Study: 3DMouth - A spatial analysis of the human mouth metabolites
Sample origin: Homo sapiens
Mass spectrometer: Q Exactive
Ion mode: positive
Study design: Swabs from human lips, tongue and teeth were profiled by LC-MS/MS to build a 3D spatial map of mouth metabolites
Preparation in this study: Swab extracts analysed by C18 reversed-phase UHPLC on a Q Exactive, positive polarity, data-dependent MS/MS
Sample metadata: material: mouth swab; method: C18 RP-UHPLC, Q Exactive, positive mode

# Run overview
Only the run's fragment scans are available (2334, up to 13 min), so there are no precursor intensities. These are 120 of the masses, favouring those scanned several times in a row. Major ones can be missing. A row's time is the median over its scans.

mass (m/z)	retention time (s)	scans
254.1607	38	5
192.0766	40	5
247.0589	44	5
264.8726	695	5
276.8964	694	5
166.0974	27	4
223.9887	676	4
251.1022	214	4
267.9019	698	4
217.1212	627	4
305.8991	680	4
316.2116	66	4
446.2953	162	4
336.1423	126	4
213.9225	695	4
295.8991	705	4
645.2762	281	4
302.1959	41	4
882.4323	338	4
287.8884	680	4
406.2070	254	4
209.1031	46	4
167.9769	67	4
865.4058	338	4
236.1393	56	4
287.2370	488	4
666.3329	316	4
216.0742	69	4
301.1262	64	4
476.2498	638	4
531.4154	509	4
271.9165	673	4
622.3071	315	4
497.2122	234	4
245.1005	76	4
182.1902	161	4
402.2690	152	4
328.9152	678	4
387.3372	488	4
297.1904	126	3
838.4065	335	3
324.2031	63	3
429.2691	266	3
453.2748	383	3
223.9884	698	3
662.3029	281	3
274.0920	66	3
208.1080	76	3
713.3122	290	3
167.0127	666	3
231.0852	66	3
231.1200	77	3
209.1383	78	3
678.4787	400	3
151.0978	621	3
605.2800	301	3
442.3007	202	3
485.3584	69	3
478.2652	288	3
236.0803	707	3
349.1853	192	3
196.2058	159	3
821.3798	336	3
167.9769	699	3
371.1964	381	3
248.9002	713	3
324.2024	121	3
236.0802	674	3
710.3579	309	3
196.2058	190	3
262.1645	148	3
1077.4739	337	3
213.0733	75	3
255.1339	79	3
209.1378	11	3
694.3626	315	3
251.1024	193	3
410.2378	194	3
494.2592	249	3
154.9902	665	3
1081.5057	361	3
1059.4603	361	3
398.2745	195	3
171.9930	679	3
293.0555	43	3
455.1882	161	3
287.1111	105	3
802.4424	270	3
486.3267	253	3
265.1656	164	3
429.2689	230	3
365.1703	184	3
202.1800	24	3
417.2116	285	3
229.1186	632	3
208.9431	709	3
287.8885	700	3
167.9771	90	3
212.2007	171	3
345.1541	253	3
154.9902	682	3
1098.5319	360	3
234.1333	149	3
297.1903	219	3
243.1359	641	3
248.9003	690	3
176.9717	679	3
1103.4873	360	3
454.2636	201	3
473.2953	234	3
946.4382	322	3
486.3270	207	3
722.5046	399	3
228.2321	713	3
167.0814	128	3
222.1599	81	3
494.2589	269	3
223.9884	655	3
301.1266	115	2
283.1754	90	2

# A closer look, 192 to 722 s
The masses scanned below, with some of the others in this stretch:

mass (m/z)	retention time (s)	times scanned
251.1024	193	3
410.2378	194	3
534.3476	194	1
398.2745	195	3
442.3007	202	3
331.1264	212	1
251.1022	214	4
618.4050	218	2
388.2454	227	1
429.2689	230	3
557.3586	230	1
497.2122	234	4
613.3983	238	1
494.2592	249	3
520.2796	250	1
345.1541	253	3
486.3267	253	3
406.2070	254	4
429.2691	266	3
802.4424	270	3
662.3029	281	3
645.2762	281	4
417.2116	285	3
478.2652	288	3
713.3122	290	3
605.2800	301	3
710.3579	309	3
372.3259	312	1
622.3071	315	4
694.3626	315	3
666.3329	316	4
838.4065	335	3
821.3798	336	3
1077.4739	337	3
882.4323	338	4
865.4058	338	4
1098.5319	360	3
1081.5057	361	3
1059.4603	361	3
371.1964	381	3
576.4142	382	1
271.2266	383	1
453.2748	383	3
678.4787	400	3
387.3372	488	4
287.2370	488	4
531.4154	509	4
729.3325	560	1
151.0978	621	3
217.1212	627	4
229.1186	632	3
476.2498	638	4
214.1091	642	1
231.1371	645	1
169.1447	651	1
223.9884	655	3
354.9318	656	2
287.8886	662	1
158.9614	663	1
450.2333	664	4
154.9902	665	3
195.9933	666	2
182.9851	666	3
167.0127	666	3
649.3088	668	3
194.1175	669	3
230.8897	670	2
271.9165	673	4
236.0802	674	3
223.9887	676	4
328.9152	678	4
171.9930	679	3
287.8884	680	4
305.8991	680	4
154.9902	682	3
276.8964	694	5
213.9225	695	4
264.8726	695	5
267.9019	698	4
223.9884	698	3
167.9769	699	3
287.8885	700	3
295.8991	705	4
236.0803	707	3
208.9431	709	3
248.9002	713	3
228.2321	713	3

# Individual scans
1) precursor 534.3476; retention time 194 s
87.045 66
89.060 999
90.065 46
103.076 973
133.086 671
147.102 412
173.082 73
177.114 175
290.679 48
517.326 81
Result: [M+NH4]+ of C23H48O12, probably COCCOCCOCCOCCOCCOCCOCCOCCOCCOCCOCCO. Confidence 0.76. Likely class: Organooxygen compounds.
Fragment ions:
- m/z 87.045 C4H7O2+
- m/z 89.060 C4H9O2+
- m/z 103.076 C5H11O2+ (*CCOCCOC)
- m/z 147.102 C7H15O3+ (*CCOCCOCCOC)
- m/z 173.082 C8H13O4+
- m/z 177.114 C8H17O4+
- m/z 517.326 C23H49O12+ (NH3 lost)
Candidates for C23H48O12 [M+NH4]+, with the chance of each:
- COCCOCCOCCOCCOCCOCCOCCOCCOCCOCCOCCO 76%
- not listed 24%

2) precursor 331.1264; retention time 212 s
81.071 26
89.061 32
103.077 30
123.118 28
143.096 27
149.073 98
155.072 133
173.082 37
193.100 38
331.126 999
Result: Ion formula C15H20N2NaO5+; adduct and structure open. This ion alone may not settle the call. Confidence 0.93.
Fragment ions:
- m/z 81.071 C6H9+
- m/z 89.061 C4H9O2+
- m/z 103.077 C5H11O2+
- m/z 123.118 C9H15+
- m/z 149.073 C8H9N2O+ (C7H11NaO4 lost)
- m/z 173.082 C8H13O4+ (C7H7N2NaO lost)
- m/z 331.126 precursor

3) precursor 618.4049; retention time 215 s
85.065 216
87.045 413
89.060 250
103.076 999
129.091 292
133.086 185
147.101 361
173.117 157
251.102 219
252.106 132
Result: Ion formula C28H60NO13+; adduct and structure open. Confidence 1.00. Likely class: Organooxygen compounds.
Fragment ions:
- m/z 85.065 C5H9O+
- m/z 87.045 C4H7O2+
- m/z 89.060 C4H9O2+
- m/z 103.076 C5H11O2+
- m/z 129.091 C7H13O2+
- m/z 147.101 C7H15O3+
- m/z 173.117 C9H17O3+
- m/z 252.106 C16H14NO2+

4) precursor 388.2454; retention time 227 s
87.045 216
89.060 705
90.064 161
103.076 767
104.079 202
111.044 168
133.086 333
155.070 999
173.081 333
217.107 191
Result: Low-mass fragments fit 89.060 C4H9O2+, 87.045 C4H7O2+. Formula: undetermined. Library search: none.

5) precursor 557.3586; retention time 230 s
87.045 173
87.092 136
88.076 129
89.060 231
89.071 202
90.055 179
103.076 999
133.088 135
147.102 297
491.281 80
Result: [M+H]+ of C26H52O12; best candidate, uncertain: C=CCOCCOCCOCCOCCOCCOCCOCCOCCOCCOCCOCCOC. Confidence 0.57.
Fragment ions:
- m/z 87.045 C4H7O2+
- m/z 89.060 C4H9O2+
- m/z 103.076 C5H11O2+
- m/z 147.102 C7H15O3+
Candidates for C26H52O12 [M+H]+, with the chance of each:
- C=CCOCCOCCOCCOCCOCCOCCOCCOCCOCCOCCOCCOC 57%
- COCCOCCOCCOCCOCCOCCOCCOCCOCCOCCOC1CCCCO1 6%
- C=COCCCOCCOCCOCCOCCOCCOCCOCCOCCOCCOCCOC 3%
- not listed 34%

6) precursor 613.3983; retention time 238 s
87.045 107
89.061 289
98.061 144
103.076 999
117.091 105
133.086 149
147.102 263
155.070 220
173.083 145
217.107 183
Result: Low-mass fragments fit 89.061 C4H9O2+, 87.045 C4H7O2+. Formula: undetermined. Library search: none.

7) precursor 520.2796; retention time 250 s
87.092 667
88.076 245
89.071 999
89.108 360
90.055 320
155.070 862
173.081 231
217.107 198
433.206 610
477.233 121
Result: Best ion formula, uncertain: C24H42NO11+. This ion alone may not settle the call. Confidence 0.66.
Fragment ions:
- m/z 88.076 C4H10NO+
- m/z 90.055 C3H8NO2+
- m/z 173.081 C8H13O4+
- m/z 217.107 C10H17O5+
- m/z 433.206 C20H33O10+ (C4H9NO lost)
- m/z 477.233 C22H37O11+ (C2H5N lost)

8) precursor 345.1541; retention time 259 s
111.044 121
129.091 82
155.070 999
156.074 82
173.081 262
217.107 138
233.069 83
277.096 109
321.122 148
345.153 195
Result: Best ion formula, uncertain: C16H25O8+. This scan alone may not settle the call. Confidence 0.71.
Fragment ions:
- m/z 111.044 C6H7O2+
- m/z 129.091 C7H13O2+
- m/z 173.081 C8H13O4+ (C8H12O4 lost)
- m/z 217.107 C10H17O5+ (C6H8O3 lost)
- m/z 277.096 C11H17O8+ (C5H8 lost)
- m/z 345.153 precursor

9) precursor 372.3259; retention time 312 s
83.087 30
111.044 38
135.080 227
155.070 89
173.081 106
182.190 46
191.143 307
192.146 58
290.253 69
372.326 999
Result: Likely formula C25H41NO ([M+H]+, ion C25H42NO+). Confidence 0.90.
Fragment ions:
- m/z 83.087 C6H11+
- m/z 135.080 C9H11O+
- m/z 182.190 C12H24N+ (C13H18O lost)
- m/z 191.143 C13H19O+ (C12H23N lost)
- m/z 372.326 precursor

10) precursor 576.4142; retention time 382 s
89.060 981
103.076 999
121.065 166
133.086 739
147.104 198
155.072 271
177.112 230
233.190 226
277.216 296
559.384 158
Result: Likely formula C30H54O9 ([M+NH4]+, ion C30H58NO9+). Confidence 0.74. Likely class: Phenol ethers.
Fragment ions:
- m/z 89.060 C4H9O2+
- m/z 103.076 C5H11O2+
- m/z 121.065 C8H9O+
- m/z 147.104 C7H15O3+
- m/z 177.112 C8H17O4+
- m/z 233.190 C16H25O+
- m/z 277.216 C18H29O2+
- m/z 559.384 C30H55O9+ (NH3 lost)
Candidates for C30H54O9 [M+NH4]+, with the chance of each:
- CCCCCCCCc1ccc(OCCOCCOCCOCCOCCOCCOCCOCCO)cc1 38%
- CCCCCCCCCCc1ccc(OC(O)COCCOCCOCCOCCOCCOCCO)cc1 3%
- not listed 59%

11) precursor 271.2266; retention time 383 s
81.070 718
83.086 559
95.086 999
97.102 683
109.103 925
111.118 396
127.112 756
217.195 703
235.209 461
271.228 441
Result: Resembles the [M+H]+ spectrum of 12-Hydroxy lauric acid (O=C(O)CCCCCCCCCCCO, m/z 217.1798); the precursor differs by +C4H6. So [M+H]+ of C16H30O3. The link is tentative.
Fragment ions:
- m/z 81.070 C6H9+ (C10H22O3 lost)
- m/z 83.086 C6H11+ (C10H20O3 lost)
- m/z 95.086 C7H11+ (C9H20O3 lost)
- m/z 97.102 C7H13+ (C9H18O3 lost)
- m/z 109.103 C8H13+ (C8H18O3 lost)
- m/z 111.118 C8H15+ (C8H16O3 lost)
- m/z 127.112 C8H15O+ (C8H16O2 lost)
- m/z 217.195 C16H25+ (3 H2O lost)
- m/z 271.228 precursor

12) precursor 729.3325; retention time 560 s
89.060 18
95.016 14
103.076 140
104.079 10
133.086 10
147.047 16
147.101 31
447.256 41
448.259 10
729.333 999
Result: Low-mass fragments fit 89.060 C4H9O2+. Formula: undetermined. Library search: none.

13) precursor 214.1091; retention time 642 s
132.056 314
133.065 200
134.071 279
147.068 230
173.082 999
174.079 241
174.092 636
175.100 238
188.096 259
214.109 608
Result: Ion formula C11H12N5+; adduct and structure open. Confidence 0.96.
Fragment ions:
- m/z 132.056 C7H6N3+ (C4H6N2 lost)
- m/z 134.071 C7H8N3+ (C4H4N2 lost)
- m/z 147.068 C7H7N4+ (C4H5N lost)
- m/z 173.082 C9H9N4+ (C2H3N lost)
- m/z 174.079 C8H8N5+ (C3H4 lost)
- m/z 175.100 C9H11N4+ (C2HN lost)
- m/z 188.096 C9H10N5+ (C2H2 lost)
- m/z 214.109 precursor

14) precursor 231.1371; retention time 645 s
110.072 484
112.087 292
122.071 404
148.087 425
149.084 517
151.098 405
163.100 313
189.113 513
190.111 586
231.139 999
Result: Ion formula C11H15N6+; adduct and structure open. This ion alone may not settle the call. Confidence 0.94.
Fragment ions:
- m/z 110.072 C5H8N3+ (C6H7N3 lost)
- m/z 112.087 C5H10N3+ (C6H5N3 lost)
- m/z 122.071 C6H8N3+ (C5H7N3 lost)
- m/z 148.087 C8H10N3+ (C3H5N3 lost)
- m/z 149.084 C7H9N4+ (C4H6N2 lost)
- m/z 151.098 C7H11N4+ (C4H4N2 lost)
- m/z 163.100 C8H11N4+ (C3H4N2 lost)
- m/z 189.113 C10H13N4+ (CH2N2 lost)
- m/z 190.111 C9H12N5+ (C2H3N lost)

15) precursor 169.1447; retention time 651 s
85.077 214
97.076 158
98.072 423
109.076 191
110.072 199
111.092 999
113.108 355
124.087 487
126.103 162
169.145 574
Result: Ion formula C8H17N4+; adduct and structure open. Confidence 0.99.
Fragment ions:
- m/z 85.077 C4H9N2+ (C4H8N2 lost)
- m/z 97.076 C5H9N2+ (C3H8N2 lost)
- m/z 98.072 C4H8N3+ (C4H9N lost)
- m/z 109.076 C6H9N2+ (C2H8N2 lost)
- m/z 110.072 C5H8N3+ (C3H9N lost)
- m/z 111.092 C6H11N2+ (C2H6N2 lost)
- m/z 113.108 C6H13N2+ (C2H4N2 lost)
- m/z 124.087 C6H10N3+ (C2H7N lost)
- m/z 126.103 C6H12N3+ (C2H5N lost)
- m/z 169.145 precursor

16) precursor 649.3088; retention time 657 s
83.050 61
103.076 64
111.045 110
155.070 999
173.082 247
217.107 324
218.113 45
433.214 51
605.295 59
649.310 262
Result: Best ion formula, uncertain: C30H49O15+. Confidence 0.66.
Fragment ions:
- m/z 83.050 C5H7O+
- m/z 103.076 C5H11O2+
- m/z 111.045 C6H7O2+
- m/z 173.082 C8H13O4+
- m/z 217.107 C10H17O5+
- m/z 433.214 C20H33O10+
- m/z 649.310 precursor
Candidates for C30H48O15 [M+H]+, with the chance of each:
- O=C1CCCCC(=O)OCCOCCOC(=O)CCCCC(=O)OCCOCCOC(=O)CCCCC(=O)OCCOCCO1 (in silico) 22%
- not listed 78%

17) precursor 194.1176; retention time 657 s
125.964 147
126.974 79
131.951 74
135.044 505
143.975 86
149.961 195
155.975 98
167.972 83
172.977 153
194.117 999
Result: Best ion formula, uncertain: C11H16NO2+.

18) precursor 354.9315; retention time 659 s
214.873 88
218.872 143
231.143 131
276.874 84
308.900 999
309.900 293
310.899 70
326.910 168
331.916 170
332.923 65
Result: Likely inorganic or metal-containing ion. Confidence 0.80.

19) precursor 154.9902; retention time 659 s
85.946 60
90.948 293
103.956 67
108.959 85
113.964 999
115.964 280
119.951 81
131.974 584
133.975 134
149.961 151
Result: Likely inorganic or metal-containing ion. Confidence 0.80.

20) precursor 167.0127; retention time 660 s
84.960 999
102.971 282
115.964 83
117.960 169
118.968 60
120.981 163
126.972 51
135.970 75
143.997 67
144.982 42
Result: Likely inorganic or metal-containing ion. Confidence 0.80.

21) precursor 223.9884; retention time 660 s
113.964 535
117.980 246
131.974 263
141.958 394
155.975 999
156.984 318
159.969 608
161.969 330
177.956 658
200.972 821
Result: Likely inorganic or metal-containing ion. Confidence 0.80.

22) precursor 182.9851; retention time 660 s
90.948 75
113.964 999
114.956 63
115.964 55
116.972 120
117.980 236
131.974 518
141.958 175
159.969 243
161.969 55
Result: Likely inorganic or metal-containing ion. Confidence 0.80.

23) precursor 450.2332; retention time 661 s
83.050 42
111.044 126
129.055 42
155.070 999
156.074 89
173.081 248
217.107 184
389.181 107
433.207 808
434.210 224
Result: [M+NH4]+ of C20H32O10, probably 1,4,7,14,17,20-hexaoxacyclohexacosane-8,13,21,26-tetrone, O=C1CCCCC(=O)OCCOCCOC(=O)CCCCC(=O)OCCOCCO1. Confidence 0.74. Likely class: Carboxylic acids and derivatives.
Fragment ions:
- m/z 83.050 C5H7O+
- m/z 111.044 C6H7O2+
- m/z 129.055 C6H9O3+
- m/z 173.081 C8H13O4+
- m/z 217.107 C10H17O5+
- m/z 389.181 C18H29O9+ (C2H7NO lost)
- m/z 433.207 C20H33O10+ (NH3 lost)
Candidates for C20H32O10 [M+NH4]+, with the chance of each:
- 1,4,7,14,17,20-hexaoxacyclohexacosane-8,13,21,26-tetrone, O=C1CCCCC(=O)OCCOCCOC(=O)CCCCC(=O)OCCOCCO1 74%
- not listed 26%

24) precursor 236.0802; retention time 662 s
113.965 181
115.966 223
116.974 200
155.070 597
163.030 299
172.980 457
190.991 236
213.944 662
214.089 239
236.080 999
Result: Reads as calcium adduct ion (CaC7H18NO5+). Confidence 0.56.

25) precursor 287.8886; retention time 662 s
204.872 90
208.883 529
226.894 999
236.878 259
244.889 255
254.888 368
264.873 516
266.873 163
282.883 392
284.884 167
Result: Likely inorganic or metal-containing ion. Confidence 0.80.

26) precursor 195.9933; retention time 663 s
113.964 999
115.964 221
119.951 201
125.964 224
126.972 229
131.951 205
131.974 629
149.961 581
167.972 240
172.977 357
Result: Likely inorganic or metal-containing ion. Confidence 0.80.

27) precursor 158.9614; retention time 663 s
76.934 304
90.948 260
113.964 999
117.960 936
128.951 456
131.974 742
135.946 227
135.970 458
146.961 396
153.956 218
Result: Likely salt cluster ion. Confidence 0.80.

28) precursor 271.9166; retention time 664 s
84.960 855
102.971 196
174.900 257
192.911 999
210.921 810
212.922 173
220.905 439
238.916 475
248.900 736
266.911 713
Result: Likely inorganic or metal-containing ion. Confidence 0.80.

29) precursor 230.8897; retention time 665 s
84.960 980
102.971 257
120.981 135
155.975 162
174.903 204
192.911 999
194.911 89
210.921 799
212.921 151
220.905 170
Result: Likely inorganic or metal-containing ion. Confidence 0.80.

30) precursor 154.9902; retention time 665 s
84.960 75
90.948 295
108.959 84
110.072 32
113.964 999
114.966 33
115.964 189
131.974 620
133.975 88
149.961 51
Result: Likely inorganic or metal-containing ion. Confidence 0.80.

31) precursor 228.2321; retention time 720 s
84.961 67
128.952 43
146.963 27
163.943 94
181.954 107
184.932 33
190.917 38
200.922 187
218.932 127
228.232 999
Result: Likely inorganic or metal-containing ion. Confidence 0.80.

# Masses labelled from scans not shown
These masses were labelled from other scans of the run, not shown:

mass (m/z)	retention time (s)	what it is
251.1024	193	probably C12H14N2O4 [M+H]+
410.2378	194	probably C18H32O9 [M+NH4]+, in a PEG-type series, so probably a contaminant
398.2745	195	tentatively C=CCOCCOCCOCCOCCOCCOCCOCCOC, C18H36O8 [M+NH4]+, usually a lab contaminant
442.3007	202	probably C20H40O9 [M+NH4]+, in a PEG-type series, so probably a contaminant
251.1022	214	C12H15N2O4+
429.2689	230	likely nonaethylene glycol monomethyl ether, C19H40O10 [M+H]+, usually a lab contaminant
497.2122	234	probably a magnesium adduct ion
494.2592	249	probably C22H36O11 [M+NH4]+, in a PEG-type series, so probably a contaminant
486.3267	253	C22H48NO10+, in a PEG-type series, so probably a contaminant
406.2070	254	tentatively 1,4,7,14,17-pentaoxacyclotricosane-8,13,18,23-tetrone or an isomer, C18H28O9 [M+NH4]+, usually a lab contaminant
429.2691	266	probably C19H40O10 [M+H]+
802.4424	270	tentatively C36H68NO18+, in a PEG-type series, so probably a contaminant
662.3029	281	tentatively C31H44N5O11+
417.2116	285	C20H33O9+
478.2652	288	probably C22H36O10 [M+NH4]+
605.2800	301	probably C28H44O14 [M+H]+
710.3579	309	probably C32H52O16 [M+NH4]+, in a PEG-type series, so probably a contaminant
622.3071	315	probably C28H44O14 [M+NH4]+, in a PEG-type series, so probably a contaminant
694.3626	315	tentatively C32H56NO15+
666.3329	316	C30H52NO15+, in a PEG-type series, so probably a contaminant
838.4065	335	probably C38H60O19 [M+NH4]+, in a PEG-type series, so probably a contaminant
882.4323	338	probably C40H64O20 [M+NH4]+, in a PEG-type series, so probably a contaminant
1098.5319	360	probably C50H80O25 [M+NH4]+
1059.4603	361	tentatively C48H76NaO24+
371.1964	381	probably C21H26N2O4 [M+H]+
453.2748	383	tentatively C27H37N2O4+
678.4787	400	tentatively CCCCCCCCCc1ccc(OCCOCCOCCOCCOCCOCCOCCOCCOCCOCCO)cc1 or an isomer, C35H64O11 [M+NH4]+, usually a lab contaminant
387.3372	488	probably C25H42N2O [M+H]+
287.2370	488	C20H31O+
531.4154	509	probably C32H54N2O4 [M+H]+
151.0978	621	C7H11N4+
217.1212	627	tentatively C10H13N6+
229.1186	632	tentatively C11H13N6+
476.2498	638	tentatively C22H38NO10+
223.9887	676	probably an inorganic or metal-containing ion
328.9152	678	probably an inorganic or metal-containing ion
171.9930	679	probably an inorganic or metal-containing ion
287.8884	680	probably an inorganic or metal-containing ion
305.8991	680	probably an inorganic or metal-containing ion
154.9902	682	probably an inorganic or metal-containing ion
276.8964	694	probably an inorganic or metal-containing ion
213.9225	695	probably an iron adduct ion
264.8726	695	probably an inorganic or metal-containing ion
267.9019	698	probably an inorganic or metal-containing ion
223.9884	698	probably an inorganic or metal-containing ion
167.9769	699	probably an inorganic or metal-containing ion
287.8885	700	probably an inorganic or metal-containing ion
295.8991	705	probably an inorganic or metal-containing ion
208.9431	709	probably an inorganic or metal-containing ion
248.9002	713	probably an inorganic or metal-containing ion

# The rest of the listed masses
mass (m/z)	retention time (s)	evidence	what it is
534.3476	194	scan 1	likely COCCOCCOCCOCCOCCOCCOCCOCCOCCOCCOCCO, C23H48O12 [M+NH4]+, usually a lab contaminant
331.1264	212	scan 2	probably C15H20N2NaO5+
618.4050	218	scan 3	C28H60NO13+, in a PEG-type series, so probably a contaminant
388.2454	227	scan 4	unassigned
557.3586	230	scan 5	tentatively C=CCOCCOCCOCCOCCOCCOCCOCCOCCOCCOCCOCCOC, C26H52O12 [M+H]+, usually a lab contaminant
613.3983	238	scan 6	unassigned
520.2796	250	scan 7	tentatively C24H42NO11+
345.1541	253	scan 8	tentatively C16H25O8+
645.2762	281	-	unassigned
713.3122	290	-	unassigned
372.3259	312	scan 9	probably C25H41NO [M+H]+
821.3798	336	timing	probably [M+H]+ of the molecule that gives 838.4065 (C38H60O19), in a PEG-type series, so probably a contaminant
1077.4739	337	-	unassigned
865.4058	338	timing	probably [M+H]+ of the molecule that gives 882.4323 (C40H64O20), in a PEG-type series, so probably a contaminant
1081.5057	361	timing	probably [M+H]+ of the molecule that gives 1098.5319 (C50H80O25)
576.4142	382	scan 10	probably C30H54O9 [M+NH4]+
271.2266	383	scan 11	probably C16H30O3 [M+H]+
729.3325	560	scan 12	unassigned
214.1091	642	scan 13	C11H12N5+
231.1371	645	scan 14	probably C11H15N6+
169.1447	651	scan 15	C8H17N4+
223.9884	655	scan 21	probably an inorganic or metal-containing ion
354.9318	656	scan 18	probably an inorganic or metal-containing ion
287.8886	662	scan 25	probably an inorganic or metal-containing ion
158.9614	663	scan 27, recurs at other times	probably a salt cluster ion (perhaps background, or a peak's tail)
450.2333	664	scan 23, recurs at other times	likely 1,4,7,14,17,20-hexaoxacyclohexacosane-8,13,21,26-tetrone, C20H32O10 [M+NH4]+, usually a lab contaminant (perhaps background, or a peak's tail)
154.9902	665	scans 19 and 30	probably an inorganic or metal-containing ion
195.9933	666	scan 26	probably an inorganic or metal-containing ion
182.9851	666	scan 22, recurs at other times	probably an inorganic or metal-containing ion (perhaps background, or a peak's tail)
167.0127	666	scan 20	probably an inorganic or metal-containing ion
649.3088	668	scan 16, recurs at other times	tentatively C30H49O15+ (perhaps background, or a peak's tail)
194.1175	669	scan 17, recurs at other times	tentatively C11H16NO2+ (perhaps background, or a peak's tail)
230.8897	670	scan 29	probably an inorganic or metal-containing ion
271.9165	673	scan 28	probably an inorganic or metal-containing ion
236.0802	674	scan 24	probably a calcium adduct ion
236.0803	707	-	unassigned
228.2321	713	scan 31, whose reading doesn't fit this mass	unassigned

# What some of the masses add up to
- At 335 s, 2 masses probably come from one molecule, C38H60O19, in a PEG-type series, so probably a contaminant: 838.4065 [M+NH4]+ and 821.3798 [M+H]+.
- At 338 s, 2 masses probably come from one molecule, C40H64O20, in a PEG-type series, so probably a contaminant: 882.4323 [M+NH4]+ and 865.4058 [M+H]+.
- At 360 s, 2 masses probably come from one molecule, C50H80O25: 1098.5319 [M+NH4]+ and 1081.5057 [M+H]+.